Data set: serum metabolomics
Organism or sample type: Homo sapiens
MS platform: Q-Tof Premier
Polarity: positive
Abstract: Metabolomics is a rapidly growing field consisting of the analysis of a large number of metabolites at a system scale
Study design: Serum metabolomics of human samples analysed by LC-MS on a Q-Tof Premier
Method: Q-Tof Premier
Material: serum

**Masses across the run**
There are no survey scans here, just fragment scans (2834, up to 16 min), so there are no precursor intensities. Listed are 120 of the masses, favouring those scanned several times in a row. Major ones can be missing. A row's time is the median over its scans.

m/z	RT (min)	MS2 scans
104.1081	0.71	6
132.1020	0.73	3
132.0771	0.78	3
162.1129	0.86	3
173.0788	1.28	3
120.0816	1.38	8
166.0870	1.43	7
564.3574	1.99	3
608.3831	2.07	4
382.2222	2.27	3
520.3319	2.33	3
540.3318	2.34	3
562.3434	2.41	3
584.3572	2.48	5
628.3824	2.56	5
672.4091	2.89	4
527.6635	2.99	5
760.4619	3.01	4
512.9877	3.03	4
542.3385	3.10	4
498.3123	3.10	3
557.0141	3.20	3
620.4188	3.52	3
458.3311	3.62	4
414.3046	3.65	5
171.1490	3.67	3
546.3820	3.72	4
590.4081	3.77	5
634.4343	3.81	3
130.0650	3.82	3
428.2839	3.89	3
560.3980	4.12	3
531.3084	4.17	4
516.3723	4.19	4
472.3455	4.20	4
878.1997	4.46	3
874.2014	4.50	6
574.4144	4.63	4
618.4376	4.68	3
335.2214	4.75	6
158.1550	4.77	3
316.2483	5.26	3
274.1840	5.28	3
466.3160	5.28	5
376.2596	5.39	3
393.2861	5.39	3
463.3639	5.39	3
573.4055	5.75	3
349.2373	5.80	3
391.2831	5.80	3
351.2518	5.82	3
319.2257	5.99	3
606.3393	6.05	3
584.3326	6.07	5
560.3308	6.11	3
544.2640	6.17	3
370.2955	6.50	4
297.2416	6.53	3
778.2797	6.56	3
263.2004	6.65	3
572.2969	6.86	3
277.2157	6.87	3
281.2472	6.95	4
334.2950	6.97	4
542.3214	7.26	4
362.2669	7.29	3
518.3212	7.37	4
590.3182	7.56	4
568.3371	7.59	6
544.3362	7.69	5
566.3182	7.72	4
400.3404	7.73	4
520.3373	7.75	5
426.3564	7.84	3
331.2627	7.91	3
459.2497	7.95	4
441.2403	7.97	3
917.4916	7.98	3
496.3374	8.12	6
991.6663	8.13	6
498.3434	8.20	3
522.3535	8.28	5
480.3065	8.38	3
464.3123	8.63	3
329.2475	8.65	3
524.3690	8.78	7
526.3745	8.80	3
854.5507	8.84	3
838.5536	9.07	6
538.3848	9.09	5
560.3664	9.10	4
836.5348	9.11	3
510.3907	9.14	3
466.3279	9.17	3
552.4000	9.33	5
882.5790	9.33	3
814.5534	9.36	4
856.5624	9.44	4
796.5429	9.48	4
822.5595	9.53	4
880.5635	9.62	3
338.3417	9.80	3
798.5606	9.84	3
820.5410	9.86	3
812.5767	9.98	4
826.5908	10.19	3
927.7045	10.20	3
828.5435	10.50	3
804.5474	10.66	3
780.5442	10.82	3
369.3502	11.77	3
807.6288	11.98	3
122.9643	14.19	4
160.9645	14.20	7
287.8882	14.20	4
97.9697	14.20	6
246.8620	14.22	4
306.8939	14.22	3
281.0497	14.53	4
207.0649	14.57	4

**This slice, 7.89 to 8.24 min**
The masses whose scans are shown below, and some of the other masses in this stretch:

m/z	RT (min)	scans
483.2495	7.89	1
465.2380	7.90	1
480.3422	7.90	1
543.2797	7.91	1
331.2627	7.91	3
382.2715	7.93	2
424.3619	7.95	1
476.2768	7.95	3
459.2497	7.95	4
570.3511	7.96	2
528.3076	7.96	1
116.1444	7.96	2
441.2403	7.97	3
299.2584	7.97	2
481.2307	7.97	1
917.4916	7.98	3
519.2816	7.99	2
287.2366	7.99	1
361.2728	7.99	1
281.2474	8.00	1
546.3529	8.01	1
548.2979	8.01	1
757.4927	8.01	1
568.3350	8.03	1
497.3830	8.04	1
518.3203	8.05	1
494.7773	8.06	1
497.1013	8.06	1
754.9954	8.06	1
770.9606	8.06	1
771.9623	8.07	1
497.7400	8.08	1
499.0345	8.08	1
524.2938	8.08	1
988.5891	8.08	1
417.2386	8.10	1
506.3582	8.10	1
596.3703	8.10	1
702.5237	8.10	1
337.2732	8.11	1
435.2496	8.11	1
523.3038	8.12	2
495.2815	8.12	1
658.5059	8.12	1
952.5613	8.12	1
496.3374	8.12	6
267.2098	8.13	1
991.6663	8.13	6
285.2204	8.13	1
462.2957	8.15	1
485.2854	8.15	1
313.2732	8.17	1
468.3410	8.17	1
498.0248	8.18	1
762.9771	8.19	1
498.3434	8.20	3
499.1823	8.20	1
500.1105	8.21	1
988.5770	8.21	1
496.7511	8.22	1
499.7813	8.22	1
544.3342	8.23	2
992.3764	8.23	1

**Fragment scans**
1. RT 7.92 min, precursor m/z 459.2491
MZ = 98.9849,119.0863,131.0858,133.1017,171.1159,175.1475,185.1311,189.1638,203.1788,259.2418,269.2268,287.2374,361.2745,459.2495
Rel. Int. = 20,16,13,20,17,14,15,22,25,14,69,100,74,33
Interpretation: Tentatively the lipid LPA 20:4 (C23H39O7P, [M+H]+).
Fragment ions:
m/z 98.9849 H4O4P+
m/z 119.0863 C9H11+
m/z 131.0858 C10H11+
m/z 133.1017 C10H13+
m/z 175.1475 C13H19+
m/z 189.1638 C14H21+
m/z 203.1788 C15H23+
m/z 259.2418 C19H31+
m/z 269.2268 C20H29+
m/z 287.2374 C20H31O+
m/z 361.2745 C23H37O3+ (H3PO4 lost)
m/z 459.2495 C23H40O7P+ (precursor)

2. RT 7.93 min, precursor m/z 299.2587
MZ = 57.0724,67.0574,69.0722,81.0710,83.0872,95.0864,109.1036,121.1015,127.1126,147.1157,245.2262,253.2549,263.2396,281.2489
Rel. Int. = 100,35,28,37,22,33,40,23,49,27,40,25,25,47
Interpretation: Likely formula C18H34O3 ([M+H]+, ion C18H35O3+).

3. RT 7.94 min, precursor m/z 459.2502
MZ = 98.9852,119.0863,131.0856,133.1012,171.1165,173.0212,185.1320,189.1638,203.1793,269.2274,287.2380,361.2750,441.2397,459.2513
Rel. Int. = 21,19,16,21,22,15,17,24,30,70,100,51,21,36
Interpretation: Tentatively the lipid LPA 20:4 (C23H39O7P, [M+H]+).
Fragment ions:
m/z 98.9852 H4O4P+
m/z 119.0863 C9H11+
m/z 131.0856 C10H11+
m/z 133.1012 C10H13+
m/z 171.1165 C13H15+
m/z 173.0212 C3H10O6P+
m/z 185.1320 C14H17+
m/z 189.1638 C14H21+
m/z 203.1793 C15H23+
m/z 269.2274 C20H29+
m/z 287.2380 C20H31O+
m/z 361.2750 C23H37O3+ (H3PO4 lost)
m/z 441.2397 C23H38O6P+ (H2O lost)
m/z 459.2513 C23H40O7P+ (precursor)

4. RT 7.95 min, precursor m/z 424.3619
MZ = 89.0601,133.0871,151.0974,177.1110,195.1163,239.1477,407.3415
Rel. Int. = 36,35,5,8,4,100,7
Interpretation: Ion formula C22H50NO6+; adduct and structure open.

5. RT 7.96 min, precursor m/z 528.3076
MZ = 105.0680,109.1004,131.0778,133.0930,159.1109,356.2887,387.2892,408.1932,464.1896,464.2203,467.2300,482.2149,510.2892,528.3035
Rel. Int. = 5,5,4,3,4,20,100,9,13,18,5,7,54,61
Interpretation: lysophosphatidylethanolamine; LPE 22:5; C27H46NO7P; [M+H]+.
Fragment ions:
m/z 109.1004 C8H13+
m/z 387.2892 C25H39O3+

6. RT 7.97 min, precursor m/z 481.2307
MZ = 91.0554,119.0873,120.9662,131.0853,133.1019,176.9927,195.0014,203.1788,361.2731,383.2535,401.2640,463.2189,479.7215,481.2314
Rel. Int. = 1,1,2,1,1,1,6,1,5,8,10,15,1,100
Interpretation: Comes out with scan 1, and the two masses fit one molecule, C23H39O7P, as [M+H]+ there and [M+Na]+ here. So this ion is probably C23H39NaO7P+.

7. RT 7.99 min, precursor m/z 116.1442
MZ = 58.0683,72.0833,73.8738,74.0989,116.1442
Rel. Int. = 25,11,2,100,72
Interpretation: Ion formula probably C7H18N+. Some main peaks are unassigned, so the spectrum may be mixed.

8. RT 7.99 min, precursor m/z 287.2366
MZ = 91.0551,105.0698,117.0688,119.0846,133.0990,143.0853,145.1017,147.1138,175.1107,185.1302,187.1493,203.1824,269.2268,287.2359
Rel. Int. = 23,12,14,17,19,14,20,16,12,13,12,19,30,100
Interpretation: Ion formula C20H31O+; adduct and structure open.

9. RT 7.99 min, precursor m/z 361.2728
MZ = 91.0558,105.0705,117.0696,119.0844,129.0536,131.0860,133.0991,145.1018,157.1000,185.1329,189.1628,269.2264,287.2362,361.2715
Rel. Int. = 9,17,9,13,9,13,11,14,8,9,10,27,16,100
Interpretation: Tentative: *OCC1CO1 with * = one 20:4 acyl chain (C23H36O3, [M+H]+).
Fragment ions:
m/z 91.0558 C7H7+
m/z 105.0705 C8H9+
m/z 117.0696 C9H9+
m/z 131.0860 C10H11+
m/z 145.1018 C11H13+
m/z 185.1329 C14H17+
m/z 269.2264 C20H29+ (C3H8O3 lost)
m/z 361.2715 C23H37O3+ (precursor)

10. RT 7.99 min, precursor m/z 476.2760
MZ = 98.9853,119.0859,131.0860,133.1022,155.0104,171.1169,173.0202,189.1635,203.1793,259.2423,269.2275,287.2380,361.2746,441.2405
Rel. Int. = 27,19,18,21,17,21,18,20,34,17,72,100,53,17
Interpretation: Comes out with scan 1, and together they fit one molecule, C23H39O7P, as [M+H]+ there and [M+NH4]+ here. So this ion is probably C23H43NO7P+.
Fragment ions:
m/z 98.9853 H4O4P+
m/z 119.0859 C9H11+
m/z 131.0860 C10H11+
m/z 133.1022 C10H13+
m/z 155.0104 C3H8O5P+
m/z 171.1169 C13H15+
m/z 189.1635 C14H21+
m/z 203.1793 C15H23+
m/z 259.2423 C19H31+
m/z 269.2275 C20H29+
m/z 287.2380 C20H31O+
m/z 441.2405 C23H38O6P+ (H2O + NH3 lost)

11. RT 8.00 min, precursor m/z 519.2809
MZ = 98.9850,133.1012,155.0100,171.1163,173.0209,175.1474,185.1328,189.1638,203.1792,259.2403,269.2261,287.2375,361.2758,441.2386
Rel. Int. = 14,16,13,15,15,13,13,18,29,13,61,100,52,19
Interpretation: Mass differences fit C6H6 to 441.2386.

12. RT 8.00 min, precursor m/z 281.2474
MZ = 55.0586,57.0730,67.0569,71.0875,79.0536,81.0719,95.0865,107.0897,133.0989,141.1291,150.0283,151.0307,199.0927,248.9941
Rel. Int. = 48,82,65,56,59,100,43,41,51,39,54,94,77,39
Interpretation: Comes out with scan 2, and together they fit one molecule, C18H34O3, as [M+H]+ there and [M+H-H2O]+ here. So this ion is probably C18H33O2+.

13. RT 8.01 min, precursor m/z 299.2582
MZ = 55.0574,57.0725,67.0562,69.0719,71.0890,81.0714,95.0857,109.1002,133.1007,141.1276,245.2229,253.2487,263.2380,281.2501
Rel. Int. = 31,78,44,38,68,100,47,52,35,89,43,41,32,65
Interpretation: Ion formula C18H35O3+; adduct and structure open. A better scan would help confirm this.

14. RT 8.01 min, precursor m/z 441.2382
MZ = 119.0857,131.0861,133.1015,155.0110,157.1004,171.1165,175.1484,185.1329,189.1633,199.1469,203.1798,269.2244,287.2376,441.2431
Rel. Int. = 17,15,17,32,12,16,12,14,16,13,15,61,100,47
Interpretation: Appears at about the same time as scan 1, and together they fit one molecule, C23H39O7P, as [M+H]+ there and [M+H-H2O]+ here. Tentatively the lipid LPA 20:4 (C23H39O7P, [M+H-H2O]+). Another ion of the same compound would help confirm this.
Fragment ions:
m/z 119.0857 C9H11+
m/z 131.0861 C10H11+
m/z 133.1015 C10H13+
m/z 155.0110 C3H8O5P+
m/z 171.1165 C13H15+
m/z 175.1484 C13H19+
m/z 185.1329 C14H17+
m/z 189.1633 C14H21+
m/z 203.1798 C15H23+
m/z 287.2376 C20H31O+
m/z 441.2431 C23H38O6P+ (precursor)

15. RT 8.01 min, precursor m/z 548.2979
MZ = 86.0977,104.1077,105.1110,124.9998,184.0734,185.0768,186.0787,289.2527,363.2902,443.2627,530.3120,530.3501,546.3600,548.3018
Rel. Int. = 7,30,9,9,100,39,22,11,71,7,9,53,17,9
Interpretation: Tentatively the lipid LPS 20:3 (C26H46NO9P, [M+H]+).
Fragment ions:
m/z 86.0977 C5H12N+
m/z 104.1077 C5H14NO+
m/z 124.9998 C2H6O4P+
m/z 184.0734 C5H15NO4P+
m/z 289.2527 C20H33O+
m/z 363.2902 C23H39O3+
m/z 548.3018 C26H47NO9P+ (precursor)

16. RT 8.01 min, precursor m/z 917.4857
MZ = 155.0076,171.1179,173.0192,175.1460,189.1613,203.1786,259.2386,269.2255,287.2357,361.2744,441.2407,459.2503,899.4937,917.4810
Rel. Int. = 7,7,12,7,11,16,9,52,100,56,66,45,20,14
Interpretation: Elutes with scan 1, and the two masses fit one molecule, C23H39O7P, as [M+H]+ there and [2M+H]+ here. So this ion is probably C46H79O14P2+.
Fragment ions:
m/z 171.1179 C13H15+
m/z 269.2255 C20H29+
m/z 361.2744 C23H37O3+
m/z 441.2407 C23H38O6P+
m/z 899.4937 C46H77O13P2+ (H2O lost)

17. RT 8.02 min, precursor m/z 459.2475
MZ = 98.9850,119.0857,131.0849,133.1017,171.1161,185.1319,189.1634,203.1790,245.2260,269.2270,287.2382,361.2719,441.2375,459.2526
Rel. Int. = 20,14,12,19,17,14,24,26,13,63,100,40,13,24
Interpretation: Tentatively the lipid LPA 20:4 (C23H39O7P, [M+H]+).
Fragment ions:
m/z 98.9850 H4O4P+
m/z 119.0857 C9H11+
m/z 131.0849 C10H11+
m/z 133.1017 C10H13+
m/z 185.1319 C14H17+
m/z 189.1634 C14H21+
m/z 203.1790 C15H23+
m/z 245.2260 C18H29+
m/z 269.2270 C20H29+
m/z 287.2382 C20H31O+
m/z 459.2526 C23H40O7P+ (precursor)

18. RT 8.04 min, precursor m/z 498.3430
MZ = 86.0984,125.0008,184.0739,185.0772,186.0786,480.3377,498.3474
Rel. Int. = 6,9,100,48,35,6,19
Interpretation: Ion formula probably C24H51NO7P+. The selected precursor is its M+2 isotope peak.

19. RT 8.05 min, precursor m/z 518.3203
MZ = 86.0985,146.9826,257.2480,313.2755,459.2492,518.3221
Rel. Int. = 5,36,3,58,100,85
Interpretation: Tentatively the lipid LPC 16:0 (C24H50NO7P, [M+Na]+).
Fragment ions:
m/z 146.9826 C2H5NaO4P+
m/z 313.2755 C19H37O3+
m/z 459.2492 C21H41NaO7P+ (C3H9N lost)
m/z 518.3221 C24H50NNaO7P+ (precursor)

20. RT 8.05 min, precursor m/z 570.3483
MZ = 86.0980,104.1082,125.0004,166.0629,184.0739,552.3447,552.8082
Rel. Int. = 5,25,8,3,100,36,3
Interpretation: Probably LPC 22:5, C30H52NO7P, as [M+H]+. A better scan would help confirm this.
Fragment ions:
m/z 86.0980 C5H12N+
m/z 104.1082 C5H14NO+
m/z 125.0004 C2H6O4P+
m/z 184.0739 C5H15NO4P+
m/z 552.3447 C30H51NO6P+ (H2O lost)

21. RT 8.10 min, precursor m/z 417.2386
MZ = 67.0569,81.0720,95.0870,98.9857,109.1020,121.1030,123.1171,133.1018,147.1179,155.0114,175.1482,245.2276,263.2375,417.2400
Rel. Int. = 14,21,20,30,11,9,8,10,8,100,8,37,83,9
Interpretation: Ion formula probably C21H38O6P+.
Fragment ions:
m/z 95.0870 C7H11+
m/z 98.9857 H4O4P+
m/z 109.1020 C8H13+
m/z 121.1030 C9H13+
m/z 123.1171 C9H15+
m/z 133.1018 C10H13+
m/z 147.1179 C11H15+
m/z 155.0114 C3H8O5P+
m/z 175.1482 C13H19+
m/z 245.2276 C18H29+
m/z 263.2375 C18H31O+
m/z 417.2400 C21H38O6P+ (precursor)
Structure candidates for C21H37O6P [M+H]+, most likely first:
CPA(18:2(9Z,12Z)/0:0), CCCCCC=CCC=CCCCCCCCC(=O)OCC1COP(=O)(O)O1, p=0.43
not listed, p=0.57

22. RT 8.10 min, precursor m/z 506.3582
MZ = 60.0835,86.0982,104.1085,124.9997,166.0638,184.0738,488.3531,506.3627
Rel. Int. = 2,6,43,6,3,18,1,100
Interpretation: [M+H]+ of LPC O-18:2, C26H52NO6P.
Fragment ions:
m/z 86.0982 C5H12N+
m/z 104.1085 C5H14NO+
m/z 124.9997 C2H6O4P+
m/z 166.0638 C5H13NO3P+
m/z 184.0738 C5H15NO4P+
m/z 506.3627 C26H53NO6P+ (precursor)

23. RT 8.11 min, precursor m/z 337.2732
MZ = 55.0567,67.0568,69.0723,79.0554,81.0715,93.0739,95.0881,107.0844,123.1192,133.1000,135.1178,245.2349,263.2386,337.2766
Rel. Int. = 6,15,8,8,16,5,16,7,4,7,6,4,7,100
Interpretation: Ion formula probably C21H37O3+. This spectrum alone may not be enough to confirm it.

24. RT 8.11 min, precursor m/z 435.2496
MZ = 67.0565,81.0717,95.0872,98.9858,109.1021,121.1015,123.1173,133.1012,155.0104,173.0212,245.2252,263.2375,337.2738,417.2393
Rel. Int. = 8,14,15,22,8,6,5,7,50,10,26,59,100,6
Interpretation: Tentatively the lipid LPA 18:2 (C21H39O7P, [M+H]+).
Fragment ions:
m/z 95.0872 C7H11+
m/z 98.9858 H4O4P+
m/z 109.1021 C8H13+
m/z 121.1015 C9H13+
m/z 123.1173 C9H15+
m/z 133.1012 C10H13+
m/z 155.0104 C3H8O5P+
m/z 173.0212 C3H10O6P+
m/z 263.2375 C18H31O+
m/z 337.2738 C21H37O3+ (H3PO4 lost)
m/z 417.2393 C21H38O6P+ (H2O lost)

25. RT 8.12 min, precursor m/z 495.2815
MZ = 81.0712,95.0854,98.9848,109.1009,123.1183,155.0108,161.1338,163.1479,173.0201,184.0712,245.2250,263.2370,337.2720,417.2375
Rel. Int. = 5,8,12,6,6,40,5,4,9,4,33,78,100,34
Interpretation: Mass differences fit C6H6 to 417.2375. Fragments with one fitting formula: 123.1183 C9H15+, 81.0712 C6H9+.

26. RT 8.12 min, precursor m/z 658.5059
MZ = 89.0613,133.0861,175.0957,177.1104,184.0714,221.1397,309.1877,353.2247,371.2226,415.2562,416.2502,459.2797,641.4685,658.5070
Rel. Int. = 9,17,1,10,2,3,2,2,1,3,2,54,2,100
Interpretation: Likely formula C33H68O11 ([M+NH4]+, ion C33H72NO11+).
Fragment ions:
m/z 89.0613 C4H9O2+
m/z 133.0861 C6H13O3+
m/z 221.1397 C10H21O5+
m/z 415.2562 C18H39O10+
m/z 459.2797 C20H43O11+
m/z 658.5070 C33H72NO11+ (precursor)
Structure candidates for C33H68O11 [M+NH4]+, most likely first:
CCCCCCCCCCCC(C)OCCOCCOCCOCCOCCOCCOCCOCCOCCOCCO, p=0.13
C13-Alcohol-10-ethoxylate, CCCCCCCCCCCCCOCCOCCOCCOCCOCCOCCOCCOCCOCCOCCO, p=0.11
not listed, p=0.76

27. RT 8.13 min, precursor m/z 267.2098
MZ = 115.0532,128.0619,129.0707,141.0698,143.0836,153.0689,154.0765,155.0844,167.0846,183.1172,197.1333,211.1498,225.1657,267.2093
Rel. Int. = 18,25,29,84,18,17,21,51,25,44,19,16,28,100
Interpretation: Mass differences fit C3H6 to 225.1657, C4H8 to 211.1498. Fragments with one fitting formula: 129.0707 C10H9+.

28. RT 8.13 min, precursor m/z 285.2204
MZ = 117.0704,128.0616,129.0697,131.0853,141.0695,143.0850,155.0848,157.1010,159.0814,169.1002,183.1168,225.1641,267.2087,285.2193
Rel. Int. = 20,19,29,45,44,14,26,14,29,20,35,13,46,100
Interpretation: Fragments with one fitting formula: 117.0704 C9H9+.

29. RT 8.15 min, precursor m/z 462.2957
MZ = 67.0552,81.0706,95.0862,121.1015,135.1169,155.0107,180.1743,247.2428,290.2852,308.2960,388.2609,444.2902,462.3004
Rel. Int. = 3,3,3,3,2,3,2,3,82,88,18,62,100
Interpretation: Probably LPE O-18:3, C23H44NO6P, as [M+H]+.
Fragment ions:
m/z 290.2852 C20H36N+
m/z 308.2960 C20H38NO+
m/z 388.2609 C20H39NO4P+ (C3H6O2 lost)
m/z 444.2902 C23H43NO5P+ (H2O lost)
m/z 462.3004 C23H45NO6P+ (precursor)

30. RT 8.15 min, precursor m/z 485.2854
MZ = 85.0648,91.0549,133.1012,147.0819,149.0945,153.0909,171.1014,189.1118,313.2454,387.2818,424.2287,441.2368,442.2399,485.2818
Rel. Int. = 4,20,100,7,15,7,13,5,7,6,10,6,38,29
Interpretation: [M+H]+ of C29H40O6, probably CCCc1ccc(C2OC(C(O)CO)C3OC(c4ccc(CCC)cc4)OC(CCC)C3O2)cc1.
Fragment ions:
m/z 85.0648 C5H9O+
m/z 91.0549 C7H7+ benzyl/tropylium
m/z 133.1012 C10H13+
m/z 147.0819 C10H11O+
m/z 153.0909 C9H13O2+
m/z 171.1014 C9H15O3+
m/z 189.1118 C9H17O4+
Structure candidates for C29H40O6 [M+H]+, most likely first:
CCCc1ccc(C2OC(C(O)CO)C3OC(c4ccc(CCC)cc4)OC(CCC)C3O2)cc1, p=0.85
not listed, p=0.15

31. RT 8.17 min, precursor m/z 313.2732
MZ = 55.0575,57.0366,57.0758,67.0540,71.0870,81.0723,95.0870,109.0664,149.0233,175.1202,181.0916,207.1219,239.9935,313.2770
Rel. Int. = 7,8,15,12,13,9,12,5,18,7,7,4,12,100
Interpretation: Ion formula probably C19H37O3+.

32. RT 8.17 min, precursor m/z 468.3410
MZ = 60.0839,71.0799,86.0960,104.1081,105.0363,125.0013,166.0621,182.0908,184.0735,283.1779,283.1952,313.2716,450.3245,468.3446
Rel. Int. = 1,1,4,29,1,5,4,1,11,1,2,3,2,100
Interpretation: Probably LPC O-15:0, C23H50NO6P, as [M+H]+.
Fragment ions:
m/z 86.0960 C5H12N+
m/z 104.1081 C5H14NO+
m/z 125.0013 C2H6O4P+
m/z 166.0621 C5H13NO3P+
m/z 184.0735 C5H15NO4P+
m/z 468.3446 C23H51NO6P+ (precursor)

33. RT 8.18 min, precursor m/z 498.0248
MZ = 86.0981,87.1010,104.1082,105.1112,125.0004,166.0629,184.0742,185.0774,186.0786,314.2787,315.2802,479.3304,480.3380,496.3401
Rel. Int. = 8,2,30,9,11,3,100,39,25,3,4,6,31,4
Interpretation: Fragments with one fitting formula: 104.1082 C5H14NO+, 86.0981 C5H12N+. Possible markers: 104.1082 (choline).

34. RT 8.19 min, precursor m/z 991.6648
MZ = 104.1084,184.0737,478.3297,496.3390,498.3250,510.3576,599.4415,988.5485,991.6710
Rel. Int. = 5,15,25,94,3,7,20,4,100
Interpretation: Ion formula probably C48H101N2O14P2+. Class: Glycerophospholipids.
Fragment ions:
m/z 104.1084 C5H14NO+
m/z 184.0737 C5H15NO4P+
m/z 991.6710 C48H101N2O14P2+ (precursor)

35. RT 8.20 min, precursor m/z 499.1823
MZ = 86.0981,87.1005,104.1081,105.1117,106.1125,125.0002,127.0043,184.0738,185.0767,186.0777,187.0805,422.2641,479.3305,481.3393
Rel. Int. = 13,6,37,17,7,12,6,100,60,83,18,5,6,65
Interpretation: Fragments with one fitting formula: 104.1081 C5H14NO+, 86.0981 C5H12N+. Possible markers: 104.1081 (choline).

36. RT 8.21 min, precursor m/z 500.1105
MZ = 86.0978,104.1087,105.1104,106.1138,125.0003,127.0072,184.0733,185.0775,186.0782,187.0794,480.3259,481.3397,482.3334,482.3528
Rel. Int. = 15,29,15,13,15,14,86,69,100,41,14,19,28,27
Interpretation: Fragments with one fitting formula: 104.1087 C5H14NO+, 86.0978 C5H12N+. Possible markers: 104.1087 (choline).

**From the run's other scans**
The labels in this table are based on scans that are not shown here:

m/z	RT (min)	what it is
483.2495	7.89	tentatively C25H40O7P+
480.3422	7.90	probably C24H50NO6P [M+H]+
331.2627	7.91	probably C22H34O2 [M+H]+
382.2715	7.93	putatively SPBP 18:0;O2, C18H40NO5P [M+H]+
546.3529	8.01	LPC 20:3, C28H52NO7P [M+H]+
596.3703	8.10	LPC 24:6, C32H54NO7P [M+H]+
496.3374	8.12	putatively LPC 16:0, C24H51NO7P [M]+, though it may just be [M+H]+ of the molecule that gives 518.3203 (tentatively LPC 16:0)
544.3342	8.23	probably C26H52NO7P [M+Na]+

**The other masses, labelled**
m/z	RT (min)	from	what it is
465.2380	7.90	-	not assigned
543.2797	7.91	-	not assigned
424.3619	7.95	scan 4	probably C22H50NO6+
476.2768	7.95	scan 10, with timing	probably [M+NH4]+ of the molecule that gives 459.2497 (tentatively LPA 20:4)
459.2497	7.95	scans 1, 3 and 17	tentatively LPA 20:4, C23H39O7P [M+H]+
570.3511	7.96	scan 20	likely LPC 22:5, C30H52NO7P [M+H]+
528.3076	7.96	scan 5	LPE 22:5, C27H46NO7P [M+H]+
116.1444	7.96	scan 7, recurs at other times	tentatively C7H18N+ (the spectrum may be mixed) (perhaps background, or a peak's tail)
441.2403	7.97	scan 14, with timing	probably [M+H-H2O]+ of the molecule that gives 459.2497 (tentatively LPA 20:4)
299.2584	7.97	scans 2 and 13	probably C18H34O3 [M+H]+
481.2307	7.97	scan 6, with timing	probably [M+Na]+ of the molecule that gives 459.2497 (tentatively LPA 20:4)
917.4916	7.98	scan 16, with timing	probably [2M+H]+ of the molecule that gives 459.2497 (tentatively LPA 20:4)
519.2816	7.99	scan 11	not assigned
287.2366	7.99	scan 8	probably C20H31O+
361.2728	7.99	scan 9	probably C23H36O3 [M+H]+, usually a lab contaminant
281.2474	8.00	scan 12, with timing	probably [M+H-H2O]+ of the molecule that gives 299.2584 (C18H34O3)
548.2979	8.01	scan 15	tentatively LPS 20:3, C26H46NO9P [M+H]+
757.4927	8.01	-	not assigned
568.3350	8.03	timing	probably [M+Na]+ of the molecule that gives 546.3529 (LPC 20:3)
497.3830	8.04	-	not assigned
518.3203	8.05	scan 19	tentatively LPC 16:0, C24H50NO7P [M+Na]+
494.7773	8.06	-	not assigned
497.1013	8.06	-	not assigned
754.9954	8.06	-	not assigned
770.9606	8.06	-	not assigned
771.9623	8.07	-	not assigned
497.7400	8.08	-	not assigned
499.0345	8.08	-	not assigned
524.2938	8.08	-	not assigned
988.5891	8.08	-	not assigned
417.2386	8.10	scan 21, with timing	probably [M+H-H2O]+ of the molecule that gives 435.2496 (tentatively LPA 18:2)
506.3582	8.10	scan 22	LPC O-18:2, C26H52NO6P [M+H]+
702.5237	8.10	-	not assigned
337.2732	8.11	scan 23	tentatively C21H37O3+
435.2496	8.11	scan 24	tentatively LPA 18:2, C21H39O7P [M+H]+
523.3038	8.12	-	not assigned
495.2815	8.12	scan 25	not assigned
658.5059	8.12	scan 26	probably C33H68O11 [M+NH4]+
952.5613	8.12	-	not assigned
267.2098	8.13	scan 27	not assigned
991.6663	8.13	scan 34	tentatively C48H101N2O14P2+
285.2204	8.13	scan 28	not assigned
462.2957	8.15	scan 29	likely LPE O-18:3, C23H44NO6P [M+H]+
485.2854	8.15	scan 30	likely CCCc1ccc(C2OC(C(O)CO)C3OC(c4ccc(CCC)cc4)OC(CCC)C3O2)cc1, C29H40O6 [M+H]+
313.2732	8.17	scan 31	tentatively C19H37O3+
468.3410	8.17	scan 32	likely LPC O-15:0, C23H50NO6P [M+H]+
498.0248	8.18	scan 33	not assigned
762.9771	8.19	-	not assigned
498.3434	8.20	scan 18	perhaps an isotope peak of C24H51NO7P+
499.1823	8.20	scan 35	not assigned
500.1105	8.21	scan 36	not assigned
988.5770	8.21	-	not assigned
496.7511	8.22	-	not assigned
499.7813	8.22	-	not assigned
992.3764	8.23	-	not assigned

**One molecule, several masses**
- At 7.95 min, 5 masses probably come from one molecule, tentatively LPA 20:4 (C23H39O7P): 459.2497 [M+H]+, 481.2307 [M+Na]+, 476.2768 [M+NH4]+, 441.2403 [M+H-H2O]+ and 917.4916 [2M+H]+.
- At 7.97 min, 2 masses probably come from one molecule, C18H34O3: 299.2584 [M+H]+ and 281.2474 [M+H-H2O]+.
- At 8.01 min, 2 masses probably come from one molecule, LPC 20:3 (C28H52NO7P): 546.3529 [M+H]+ and 568.3350 [M+Na]+.
- At 8.11 min, 2 masses probably come from one molecule, tentatively LPA 18:2 (C21H39O7P): 435.2496 [M+H]+ and 417.2386 [M+H-H2O]+.